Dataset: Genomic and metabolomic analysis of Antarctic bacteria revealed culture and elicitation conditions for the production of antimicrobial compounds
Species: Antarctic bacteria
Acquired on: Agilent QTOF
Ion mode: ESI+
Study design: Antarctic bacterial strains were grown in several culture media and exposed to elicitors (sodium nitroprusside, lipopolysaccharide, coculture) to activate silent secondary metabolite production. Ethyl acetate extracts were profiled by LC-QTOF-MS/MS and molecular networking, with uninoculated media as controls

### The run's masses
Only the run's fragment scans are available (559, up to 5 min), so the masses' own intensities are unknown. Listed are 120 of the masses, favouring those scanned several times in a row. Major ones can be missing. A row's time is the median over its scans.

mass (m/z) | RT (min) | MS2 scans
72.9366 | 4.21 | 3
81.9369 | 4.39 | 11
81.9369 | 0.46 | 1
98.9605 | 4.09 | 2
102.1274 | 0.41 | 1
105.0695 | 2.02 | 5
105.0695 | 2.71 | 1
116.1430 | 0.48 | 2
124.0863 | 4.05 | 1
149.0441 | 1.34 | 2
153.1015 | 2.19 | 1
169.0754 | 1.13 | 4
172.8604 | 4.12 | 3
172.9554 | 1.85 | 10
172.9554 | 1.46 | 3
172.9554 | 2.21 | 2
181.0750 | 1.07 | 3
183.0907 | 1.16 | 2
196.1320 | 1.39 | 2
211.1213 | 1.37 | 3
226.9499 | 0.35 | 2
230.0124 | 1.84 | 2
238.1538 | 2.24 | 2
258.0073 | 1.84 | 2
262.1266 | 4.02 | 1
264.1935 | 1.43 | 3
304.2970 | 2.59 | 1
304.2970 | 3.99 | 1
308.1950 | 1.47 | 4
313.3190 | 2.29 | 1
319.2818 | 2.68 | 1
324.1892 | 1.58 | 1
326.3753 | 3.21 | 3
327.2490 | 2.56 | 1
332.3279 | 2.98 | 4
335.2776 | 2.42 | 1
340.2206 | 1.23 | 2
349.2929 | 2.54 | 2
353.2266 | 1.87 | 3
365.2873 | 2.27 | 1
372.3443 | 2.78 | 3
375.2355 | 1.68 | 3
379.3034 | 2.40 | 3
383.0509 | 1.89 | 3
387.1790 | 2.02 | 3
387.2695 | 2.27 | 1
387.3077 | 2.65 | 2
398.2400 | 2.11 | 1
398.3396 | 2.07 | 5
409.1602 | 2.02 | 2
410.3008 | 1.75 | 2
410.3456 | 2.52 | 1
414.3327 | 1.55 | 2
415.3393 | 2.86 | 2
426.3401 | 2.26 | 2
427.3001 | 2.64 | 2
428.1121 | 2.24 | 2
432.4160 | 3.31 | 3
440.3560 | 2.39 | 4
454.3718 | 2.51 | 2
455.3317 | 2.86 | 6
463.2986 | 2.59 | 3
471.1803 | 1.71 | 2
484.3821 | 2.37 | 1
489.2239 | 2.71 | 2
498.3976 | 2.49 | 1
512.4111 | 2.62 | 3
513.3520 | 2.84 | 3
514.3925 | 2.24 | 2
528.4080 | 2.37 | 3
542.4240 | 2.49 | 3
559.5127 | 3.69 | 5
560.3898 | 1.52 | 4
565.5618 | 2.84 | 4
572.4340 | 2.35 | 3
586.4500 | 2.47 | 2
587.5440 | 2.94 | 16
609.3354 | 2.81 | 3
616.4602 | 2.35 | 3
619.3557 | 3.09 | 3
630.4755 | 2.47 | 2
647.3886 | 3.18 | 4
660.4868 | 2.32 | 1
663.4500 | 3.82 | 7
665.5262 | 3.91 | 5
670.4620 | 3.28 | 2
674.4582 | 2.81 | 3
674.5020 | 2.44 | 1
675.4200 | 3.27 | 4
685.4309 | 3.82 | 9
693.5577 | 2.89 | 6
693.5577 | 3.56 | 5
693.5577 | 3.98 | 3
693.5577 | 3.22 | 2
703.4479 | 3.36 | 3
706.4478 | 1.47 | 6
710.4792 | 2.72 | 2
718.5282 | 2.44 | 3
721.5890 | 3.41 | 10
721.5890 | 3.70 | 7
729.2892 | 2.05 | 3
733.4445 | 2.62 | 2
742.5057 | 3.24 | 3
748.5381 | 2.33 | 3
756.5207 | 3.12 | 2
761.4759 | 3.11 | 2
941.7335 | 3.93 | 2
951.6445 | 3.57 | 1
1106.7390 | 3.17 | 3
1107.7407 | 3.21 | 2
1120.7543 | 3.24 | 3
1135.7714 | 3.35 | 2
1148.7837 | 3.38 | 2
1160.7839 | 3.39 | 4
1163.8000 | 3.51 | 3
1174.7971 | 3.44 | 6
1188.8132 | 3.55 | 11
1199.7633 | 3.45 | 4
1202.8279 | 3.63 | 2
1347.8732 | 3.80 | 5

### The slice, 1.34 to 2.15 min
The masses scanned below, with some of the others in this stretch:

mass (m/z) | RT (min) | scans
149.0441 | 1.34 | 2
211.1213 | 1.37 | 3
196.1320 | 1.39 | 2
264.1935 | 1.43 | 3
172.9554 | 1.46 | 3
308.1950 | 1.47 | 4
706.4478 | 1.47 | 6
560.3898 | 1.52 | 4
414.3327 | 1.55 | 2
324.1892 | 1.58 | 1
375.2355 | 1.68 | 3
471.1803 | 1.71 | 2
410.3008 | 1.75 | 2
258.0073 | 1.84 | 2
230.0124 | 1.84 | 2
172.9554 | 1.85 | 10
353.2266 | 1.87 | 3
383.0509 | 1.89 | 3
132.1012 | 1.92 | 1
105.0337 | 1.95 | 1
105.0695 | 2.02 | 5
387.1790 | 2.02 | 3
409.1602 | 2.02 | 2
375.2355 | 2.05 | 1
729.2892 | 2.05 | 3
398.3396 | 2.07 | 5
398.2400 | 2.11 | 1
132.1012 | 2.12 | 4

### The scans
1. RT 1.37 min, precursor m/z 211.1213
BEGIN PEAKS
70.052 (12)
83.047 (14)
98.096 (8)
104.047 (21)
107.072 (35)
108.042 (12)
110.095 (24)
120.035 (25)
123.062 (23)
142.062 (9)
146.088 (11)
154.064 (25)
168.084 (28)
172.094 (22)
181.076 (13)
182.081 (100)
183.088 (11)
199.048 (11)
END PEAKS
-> Likely formula C14H14N2 ([M+H]+, ion C14H15N2+).

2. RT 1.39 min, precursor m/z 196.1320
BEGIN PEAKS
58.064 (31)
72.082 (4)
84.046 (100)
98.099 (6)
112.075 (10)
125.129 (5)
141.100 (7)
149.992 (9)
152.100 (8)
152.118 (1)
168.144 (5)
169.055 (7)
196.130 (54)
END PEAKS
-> Tentative formulas, best first: C11H18NO2+ 0.72. Top candidate: [M+H]+ of C11H17NO2. If C11H18NO2+: assigned ions: 112.075 C6H10NO+, 84.046 C4H6NO+, 72.082 C4H10N+, 58.064 C3H8N+. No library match.

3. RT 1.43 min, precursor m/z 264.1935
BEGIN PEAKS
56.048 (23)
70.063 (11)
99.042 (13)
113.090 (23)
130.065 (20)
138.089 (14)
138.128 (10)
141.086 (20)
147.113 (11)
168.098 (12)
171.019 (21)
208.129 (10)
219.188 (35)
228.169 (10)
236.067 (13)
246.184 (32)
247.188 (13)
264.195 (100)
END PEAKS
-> Composition C16H26NO2+; not identified further. A better scan would help confirm this.

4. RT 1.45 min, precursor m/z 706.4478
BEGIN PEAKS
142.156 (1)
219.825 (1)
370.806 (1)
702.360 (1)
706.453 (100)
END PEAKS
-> Best ion formula, uncertain: C39H64NO10+. A better scan would help confirm this.

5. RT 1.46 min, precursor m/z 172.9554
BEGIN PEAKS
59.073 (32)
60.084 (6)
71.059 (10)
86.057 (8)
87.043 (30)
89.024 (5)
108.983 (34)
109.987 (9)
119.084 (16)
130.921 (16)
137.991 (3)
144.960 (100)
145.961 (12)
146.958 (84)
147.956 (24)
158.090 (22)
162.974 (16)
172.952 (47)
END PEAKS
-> Reads as inorganic or metal-containing ion.

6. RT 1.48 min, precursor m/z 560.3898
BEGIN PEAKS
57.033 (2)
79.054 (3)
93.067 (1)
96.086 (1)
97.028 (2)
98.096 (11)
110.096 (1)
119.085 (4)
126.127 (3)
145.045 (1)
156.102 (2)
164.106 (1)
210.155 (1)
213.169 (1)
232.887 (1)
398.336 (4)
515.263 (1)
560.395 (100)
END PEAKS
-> Likely formula C33H53NO6 ([M+H]+, ion C33H54NO6+).
Assigned peaks: 57.033 C3H5O+; 79.054 C6H7+; 97.028 C5H5O2+; 98.096 C6H12N+; 110.096 C7H12N+; 119.085 C9H11+; 126.127 C8H16N+; 156.102 C8H14NO2+; 164.106 C10H14NO+; 560.395 precursor

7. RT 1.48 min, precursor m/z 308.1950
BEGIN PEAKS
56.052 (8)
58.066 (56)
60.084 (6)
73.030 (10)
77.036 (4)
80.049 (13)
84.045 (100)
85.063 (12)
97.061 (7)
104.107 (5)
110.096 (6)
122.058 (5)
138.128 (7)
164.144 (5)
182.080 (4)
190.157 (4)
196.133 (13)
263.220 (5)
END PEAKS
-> Best ion formula, uncertain: C16H26N3O3+.
Assigned peaks: 58.066 C3H8N+; 80.049 C5H6N+; 84.045 C4H6NO+; 104.107 C5H14NO+; 110.096 C7H12N+ (loss of C9H14N2O3); 122.058 C7H8NO+ (loss of C9H18N2O2); 138.128 C9H16N+ (loss of C7H10N2O3); 164.144 C11H18N+ (loss of C5H8N2O3); 182.080 C9H12NO3+ (loss of C7H14N2); 190.157 C13H20N+ (loss of C3H6N2O3); 196.133 C11H18NO2+ (loss of C5H8N2O)

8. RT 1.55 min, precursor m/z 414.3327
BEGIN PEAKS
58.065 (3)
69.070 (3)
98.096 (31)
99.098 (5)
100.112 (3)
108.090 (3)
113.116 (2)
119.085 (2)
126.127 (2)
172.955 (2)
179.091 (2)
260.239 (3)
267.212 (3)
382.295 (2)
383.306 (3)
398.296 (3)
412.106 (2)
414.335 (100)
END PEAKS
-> Best ion formula, uncertain: C27H44NO2+. A better scan would help confirm this.
Assigned peaks: 58.065 C3H8N+; 69.070 C5H9+; 98.096 C6H12N+; 100.112 C6H14N+; 119.085 C9H11+; 126.127 C8H16N+; 260.239 C18H30N+ (loss of C9H14O2); 267.212 C20H27+ (loss of C7H17NO2); 414.335 precursor
Possible structures for C27H43NO2 [M+H]+ (probability): Veralkamine, CC1CCC(C(C)C2(C)C3=CCC4C(CC=C5CC(O)CCC54C)C3CC2O)NC1: 0.14; Petiline, CC1CCC(C(C)C2CCC3C4CC(=O)C5CC(O)CCC5(C)C4CCC23C)=NC1: 0.04; other: 0.82

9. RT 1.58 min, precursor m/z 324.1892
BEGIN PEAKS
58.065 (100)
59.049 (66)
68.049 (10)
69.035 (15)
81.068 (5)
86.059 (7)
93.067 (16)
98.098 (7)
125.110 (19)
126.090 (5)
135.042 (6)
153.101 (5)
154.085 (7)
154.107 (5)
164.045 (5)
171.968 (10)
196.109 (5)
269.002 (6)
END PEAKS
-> Small ions: 86.059 C4H8NO+, 59.049 C3H7O+, 58.065 C3H8N+. Formula: undetermined. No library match.

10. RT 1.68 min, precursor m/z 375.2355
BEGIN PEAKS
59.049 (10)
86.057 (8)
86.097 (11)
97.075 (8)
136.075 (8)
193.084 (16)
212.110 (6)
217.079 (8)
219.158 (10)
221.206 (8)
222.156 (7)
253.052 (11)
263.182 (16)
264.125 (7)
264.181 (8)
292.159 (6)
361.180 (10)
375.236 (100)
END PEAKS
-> Small ions: 86.097 C5H12N+, 59.049 C3H7O+. Formula: undetermined. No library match.

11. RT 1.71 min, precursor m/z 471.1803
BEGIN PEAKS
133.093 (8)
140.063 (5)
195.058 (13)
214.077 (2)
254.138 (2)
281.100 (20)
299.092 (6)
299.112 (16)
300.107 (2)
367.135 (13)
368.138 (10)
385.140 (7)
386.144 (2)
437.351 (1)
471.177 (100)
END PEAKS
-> Likely CC(O)CC(=O)OC(C)CC(=O)OC(C)CC(=O)OC(C)CC(=O)OC(C)CC(=O)O (C20H32O11, [M+Na]+).
Assigned peaks: 299.092 C17H15O5+; 471.177 precursor
Possible structures for C20H32O11 [M+Na]+ (probability): CC(O)CC(=O)OC(C)CC(=O)OC(C)CC(=O)OC(C)CC(=O)OC(C)CC(=O)O: 0.74; other: 0.26

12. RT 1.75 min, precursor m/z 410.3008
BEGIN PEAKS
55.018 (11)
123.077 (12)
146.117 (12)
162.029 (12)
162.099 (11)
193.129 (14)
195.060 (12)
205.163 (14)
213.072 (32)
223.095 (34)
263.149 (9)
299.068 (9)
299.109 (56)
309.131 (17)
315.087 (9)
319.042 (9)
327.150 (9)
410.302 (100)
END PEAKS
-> Best ion formula, uncertain: C27H40NO2+. A better scan would help confirm this. Some main peaks are unassigned, so the spectrum may be mixed.

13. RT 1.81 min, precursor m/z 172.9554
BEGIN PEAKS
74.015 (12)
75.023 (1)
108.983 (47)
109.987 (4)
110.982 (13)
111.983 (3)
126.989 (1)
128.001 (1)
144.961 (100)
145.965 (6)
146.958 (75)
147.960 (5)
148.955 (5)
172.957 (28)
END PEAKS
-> Best ion formula, uncertain: C7H3Cl2O+. Possibly formed in the source.
Assigned peaks: 144.961 C6H3Cl2+ (loss of CO); 172.957 precursor

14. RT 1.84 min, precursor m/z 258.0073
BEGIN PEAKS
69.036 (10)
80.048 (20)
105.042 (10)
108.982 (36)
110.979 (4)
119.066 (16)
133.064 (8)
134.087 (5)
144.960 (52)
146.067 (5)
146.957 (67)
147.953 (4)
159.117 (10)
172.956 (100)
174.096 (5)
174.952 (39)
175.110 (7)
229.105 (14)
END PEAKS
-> Likely formula C11H9Cl2NO2 ([M+H]+, ion C11H10Cl2NO2+).
Assigned peaks: 80.048 C5H6N+ (loss of C6H4Cl2O2); 133.064 C9H9O+ (loss of C2HCl2NO); 144.960 C6H3Cl2+ (loss of C5H7NO2); 172.956 C7H3Cl2O+ (loss of C4H7NO)
Possible structures for C11H9Cl2NO2 [M+H]+ (probability): 1-(2,4-dichlorobenzoyl)pyrrolidin-2-one, O=C1CCCN1C(=O)c1ccc(Cl)cc1Cl: 0.18; 1-(3,4-dichlorobenzoyl)pyrrolidin-2-one, O=C1CCCN1C(=O)c1ccc(Cl)c(Cl)c1: 0.05; other: 0.77

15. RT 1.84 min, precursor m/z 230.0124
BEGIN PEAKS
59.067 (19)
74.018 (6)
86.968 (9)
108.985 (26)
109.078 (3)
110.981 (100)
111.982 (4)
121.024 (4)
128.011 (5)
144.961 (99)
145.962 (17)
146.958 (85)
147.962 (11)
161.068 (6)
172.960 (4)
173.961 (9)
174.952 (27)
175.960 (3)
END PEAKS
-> Best ion formula, uncertain: C10H10Cl2NO+. A better scan would help confirm this. Some main peaks are unassigned, so the spectrum may be mixed.

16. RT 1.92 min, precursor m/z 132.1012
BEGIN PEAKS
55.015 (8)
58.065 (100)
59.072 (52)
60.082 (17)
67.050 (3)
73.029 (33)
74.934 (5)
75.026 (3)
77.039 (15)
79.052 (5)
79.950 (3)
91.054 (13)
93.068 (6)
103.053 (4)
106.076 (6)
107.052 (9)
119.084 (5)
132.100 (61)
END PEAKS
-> Composition C6H14NO2+; not identified further. A better scan would help confirm this.
Assigned peaks: 58.065 C3H8N+ (loss of C3H6O2); 60.082 C3H10N+ (loss of C3H4O2); 73.029 C3H5O2+ (loss of C3H9N); 79.052 C6H7+ (loss of 2 H2O + NH3); 132.100 precursor
Possible structures (probability): (2-hydroxy-3-oxopropyl)-trimethylazanium, C[N+](C)(C)CC(O)C=O as [M]+: 0.17; Beta-alanine betaine, C[N+](C)(C)CCC(=O)[O-] as [M+H]+: 0.13; other: 0.70

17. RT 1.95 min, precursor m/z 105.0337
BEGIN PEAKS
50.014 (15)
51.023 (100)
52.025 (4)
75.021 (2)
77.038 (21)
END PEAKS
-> Best ion formula, uncertain: C7H5O+.
Assigned peaks: 51.023 C4H3+ (loss of C3H2O); 77.038 C6H5+ (loss of CO)
Possible structures for C7H4O [M+H]+ (probability): bicyclo[4.1.0]hepta-1,3,5-trien-7-one, O=c1c2ccccc12: 0.15; C#CC=CC#CC=O (in silico): 0.06; bicyclo[2.2.0]hexa-1(4),2,5-triene-2-carbaldehyde, O=Cc1cc2ccc1=2: 0.03; other: 0.76

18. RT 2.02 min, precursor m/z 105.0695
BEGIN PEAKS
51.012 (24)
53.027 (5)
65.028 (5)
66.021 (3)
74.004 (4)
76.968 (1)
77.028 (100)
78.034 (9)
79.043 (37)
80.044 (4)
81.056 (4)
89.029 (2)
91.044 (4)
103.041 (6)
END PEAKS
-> Best ion formula, uncertain: C8H9+. A better scan would help confirm this. Some main peaks are unassigned, so the spectrum may be mixed.

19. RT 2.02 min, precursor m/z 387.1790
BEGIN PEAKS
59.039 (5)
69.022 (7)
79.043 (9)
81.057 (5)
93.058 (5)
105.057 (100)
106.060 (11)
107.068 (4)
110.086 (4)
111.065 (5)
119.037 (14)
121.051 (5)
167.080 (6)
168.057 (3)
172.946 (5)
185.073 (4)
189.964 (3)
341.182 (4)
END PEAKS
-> Best ion formula, uncertain: C22H27O6+. A better scan would help confirm this. Some main peaks are unassigned, so the spectrum may be mixed.

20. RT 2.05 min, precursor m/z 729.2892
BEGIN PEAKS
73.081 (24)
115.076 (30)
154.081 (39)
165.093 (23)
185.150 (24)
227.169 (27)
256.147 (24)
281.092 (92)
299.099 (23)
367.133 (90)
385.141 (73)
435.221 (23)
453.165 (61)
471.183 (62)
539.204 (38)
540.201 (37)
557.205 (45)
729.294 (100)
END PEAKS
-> Likely formula C32H50O17 ([M+Na]+, ion C32H50NaO17+). A better scan would help confirm this.
Assigned peaks: 115.076 C6H11O2+; 299.099 C10H19O10+; 539.204 C24H36NaO12+ (loss of C8H14O5); 729.294 precursor
Possible structures for C32H50O17 [M+Na]+ (probability): CC(O)CC(=O)OC(C)CC(=O)OC(C)CC(=O)OC(C)CC(=O)OC(C)CC(=O)OC(C)CC(=O)OC(C)CC(=O)OC(C)CC(=O)O (in silico): 0.21; other: 0.79

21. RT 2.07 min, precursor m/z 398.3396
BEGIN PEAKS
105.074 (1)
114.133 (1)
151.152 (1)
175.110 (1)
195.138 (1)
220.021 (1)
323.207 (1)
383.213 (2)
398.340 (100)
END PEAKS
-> Composition C27H44NO+; not identified further. A better scan would help confirm this.

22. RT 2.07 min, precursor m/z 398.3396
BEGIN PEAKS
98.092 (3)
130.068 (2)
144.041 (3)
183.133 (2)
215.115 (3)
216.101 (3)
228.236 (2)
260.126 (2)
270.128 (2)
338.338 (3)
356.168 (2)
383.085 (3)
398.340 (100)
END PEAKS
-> Composition C27H44NO+; not identified further. A better scan would help confirm this.

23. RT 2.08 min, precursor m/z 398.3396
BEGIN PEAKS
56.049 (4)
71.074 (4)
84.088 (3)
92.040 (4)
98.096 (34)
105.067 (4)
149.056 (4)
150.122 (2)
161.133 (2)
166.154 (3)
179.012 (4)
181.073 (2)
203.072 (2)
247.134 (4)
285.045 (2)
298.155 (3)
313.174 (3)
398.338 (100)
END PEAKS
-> Tentatively Solanidine, CC1CCC2C(C)C3C(CC4C5CC=C6CC(O)CCC6(C)C5CCC43C)N2C1 (C27H43NO, [M+H]+). Class: Steroids and steroid derivatives.
Assigned peaks: 56.049 C3H6N+; 98.096 C6H12N+; 161.133 C12H17+; 398.338 precursor
Possible structures for C27H43NO [M+H]+ (probability): Solanidine, CC1CCC2C(C)C3C(CC4C5CC=C6CC(O)CCC6(C)C5CCC43C)N2C1: 0.61; CC1CCC2C(C)C3C(CC4C5CCC6=CC(O)CCC6(C)C5CCC43C)N2C1: 0.19; other: 0.20

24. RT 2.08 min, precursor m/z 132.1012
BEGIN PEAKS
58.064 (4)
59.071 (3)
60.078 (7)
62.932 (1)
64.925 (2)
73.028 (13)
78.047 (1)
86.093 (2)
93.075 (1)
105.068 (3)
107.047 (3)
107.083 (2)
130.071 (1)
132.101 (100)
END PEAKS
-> Composition C6H14NO2+; not identified further. A better scan would help confirm this.

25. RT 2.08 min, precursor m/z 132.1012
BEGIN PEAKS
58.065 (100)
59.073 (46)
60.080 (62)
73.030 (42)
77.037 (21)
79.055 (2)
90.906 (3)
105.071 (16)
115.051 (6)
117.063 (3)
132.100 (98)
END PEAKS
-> Small ions: 60.080 C3H10N+, 58.065 C3H8N+. Tentative formulas, best first: C6H14NO2+ 0.28. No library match.

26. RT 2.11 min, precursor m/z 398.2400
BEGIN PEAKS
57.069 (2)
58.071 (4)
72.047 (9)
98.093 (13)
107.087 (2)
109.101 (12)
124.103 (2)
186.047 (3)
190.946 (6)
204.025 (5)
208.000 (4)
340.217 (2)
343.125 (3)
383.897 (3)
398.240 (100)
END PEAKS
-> Composition C21H33N3NaO3+; not identified further. This ion alone may not settle the call.

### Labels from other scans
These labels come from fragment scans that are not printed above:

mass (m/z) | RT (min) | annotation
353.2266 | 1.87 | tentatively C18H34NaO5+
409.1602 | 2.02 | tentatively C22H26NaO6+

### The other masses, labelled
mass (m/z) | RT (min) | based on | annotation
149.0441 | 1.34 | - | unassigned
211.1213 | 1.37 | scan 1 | probably C14H14N2 [M+H]+
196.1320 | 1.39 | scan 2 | unassigned
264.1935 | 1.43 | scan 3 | probably C16H26NO2+
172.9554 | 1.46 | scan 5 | probably an inorganic or metal-containing ion
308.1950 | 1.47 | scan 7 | tentatively C16H26N3O3+
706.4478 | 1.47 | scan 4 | tentatively C39H64NO10+
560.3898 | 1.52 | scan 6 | probably C33H53NO6 [M+H]+
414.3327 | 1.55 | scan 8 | tentatively C27H44NO2+
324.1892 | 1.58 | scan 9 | unassigned
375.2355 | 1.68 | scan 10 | unassigned
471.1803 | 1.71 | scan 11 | likely CC(O)CC(=O)OC(C)CC(=O)OC(C)CC(=O)OC(C)CC(=O)OC(C)CC(=O)O, C20H32O11 [M+Na]+
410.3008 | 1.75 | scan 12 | tentatively C27H40NO2+ (the spectrum may be mixed)
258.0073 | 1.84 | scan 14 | probably C11H9Cl2NO2 [M+H]+
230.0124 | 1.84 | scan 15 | tentatively C10H10Cl2NO+ (the spectrum may be mixed)
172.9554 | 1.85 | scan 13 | tentatively C7H3Cl2O+
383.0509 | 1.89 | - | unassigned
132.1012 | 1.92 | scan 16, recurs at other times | probably C6H14NO2+ (perhaps background, or a peak's tail)
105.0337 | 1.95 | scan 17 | tentatively C7H5O+
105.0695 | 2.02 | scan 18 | tentatively C8H9+ (the spectrum may be mixed)
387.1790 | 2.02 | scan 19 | tentatively C22H27O6+ (the spectrum may be mixed)
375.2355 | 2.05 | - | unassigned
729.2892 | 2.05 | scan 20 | probably C32H50O17 [M+Na]+
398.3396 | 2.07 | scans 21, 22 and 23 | tentatively Solanidine, C27H43NO [M+H]+
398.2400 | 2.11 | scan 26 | probably C21H33N3NaO3+
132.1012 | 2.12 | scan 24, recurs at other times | probably C6H14NO2+ (perhaps background, or a peak's tail)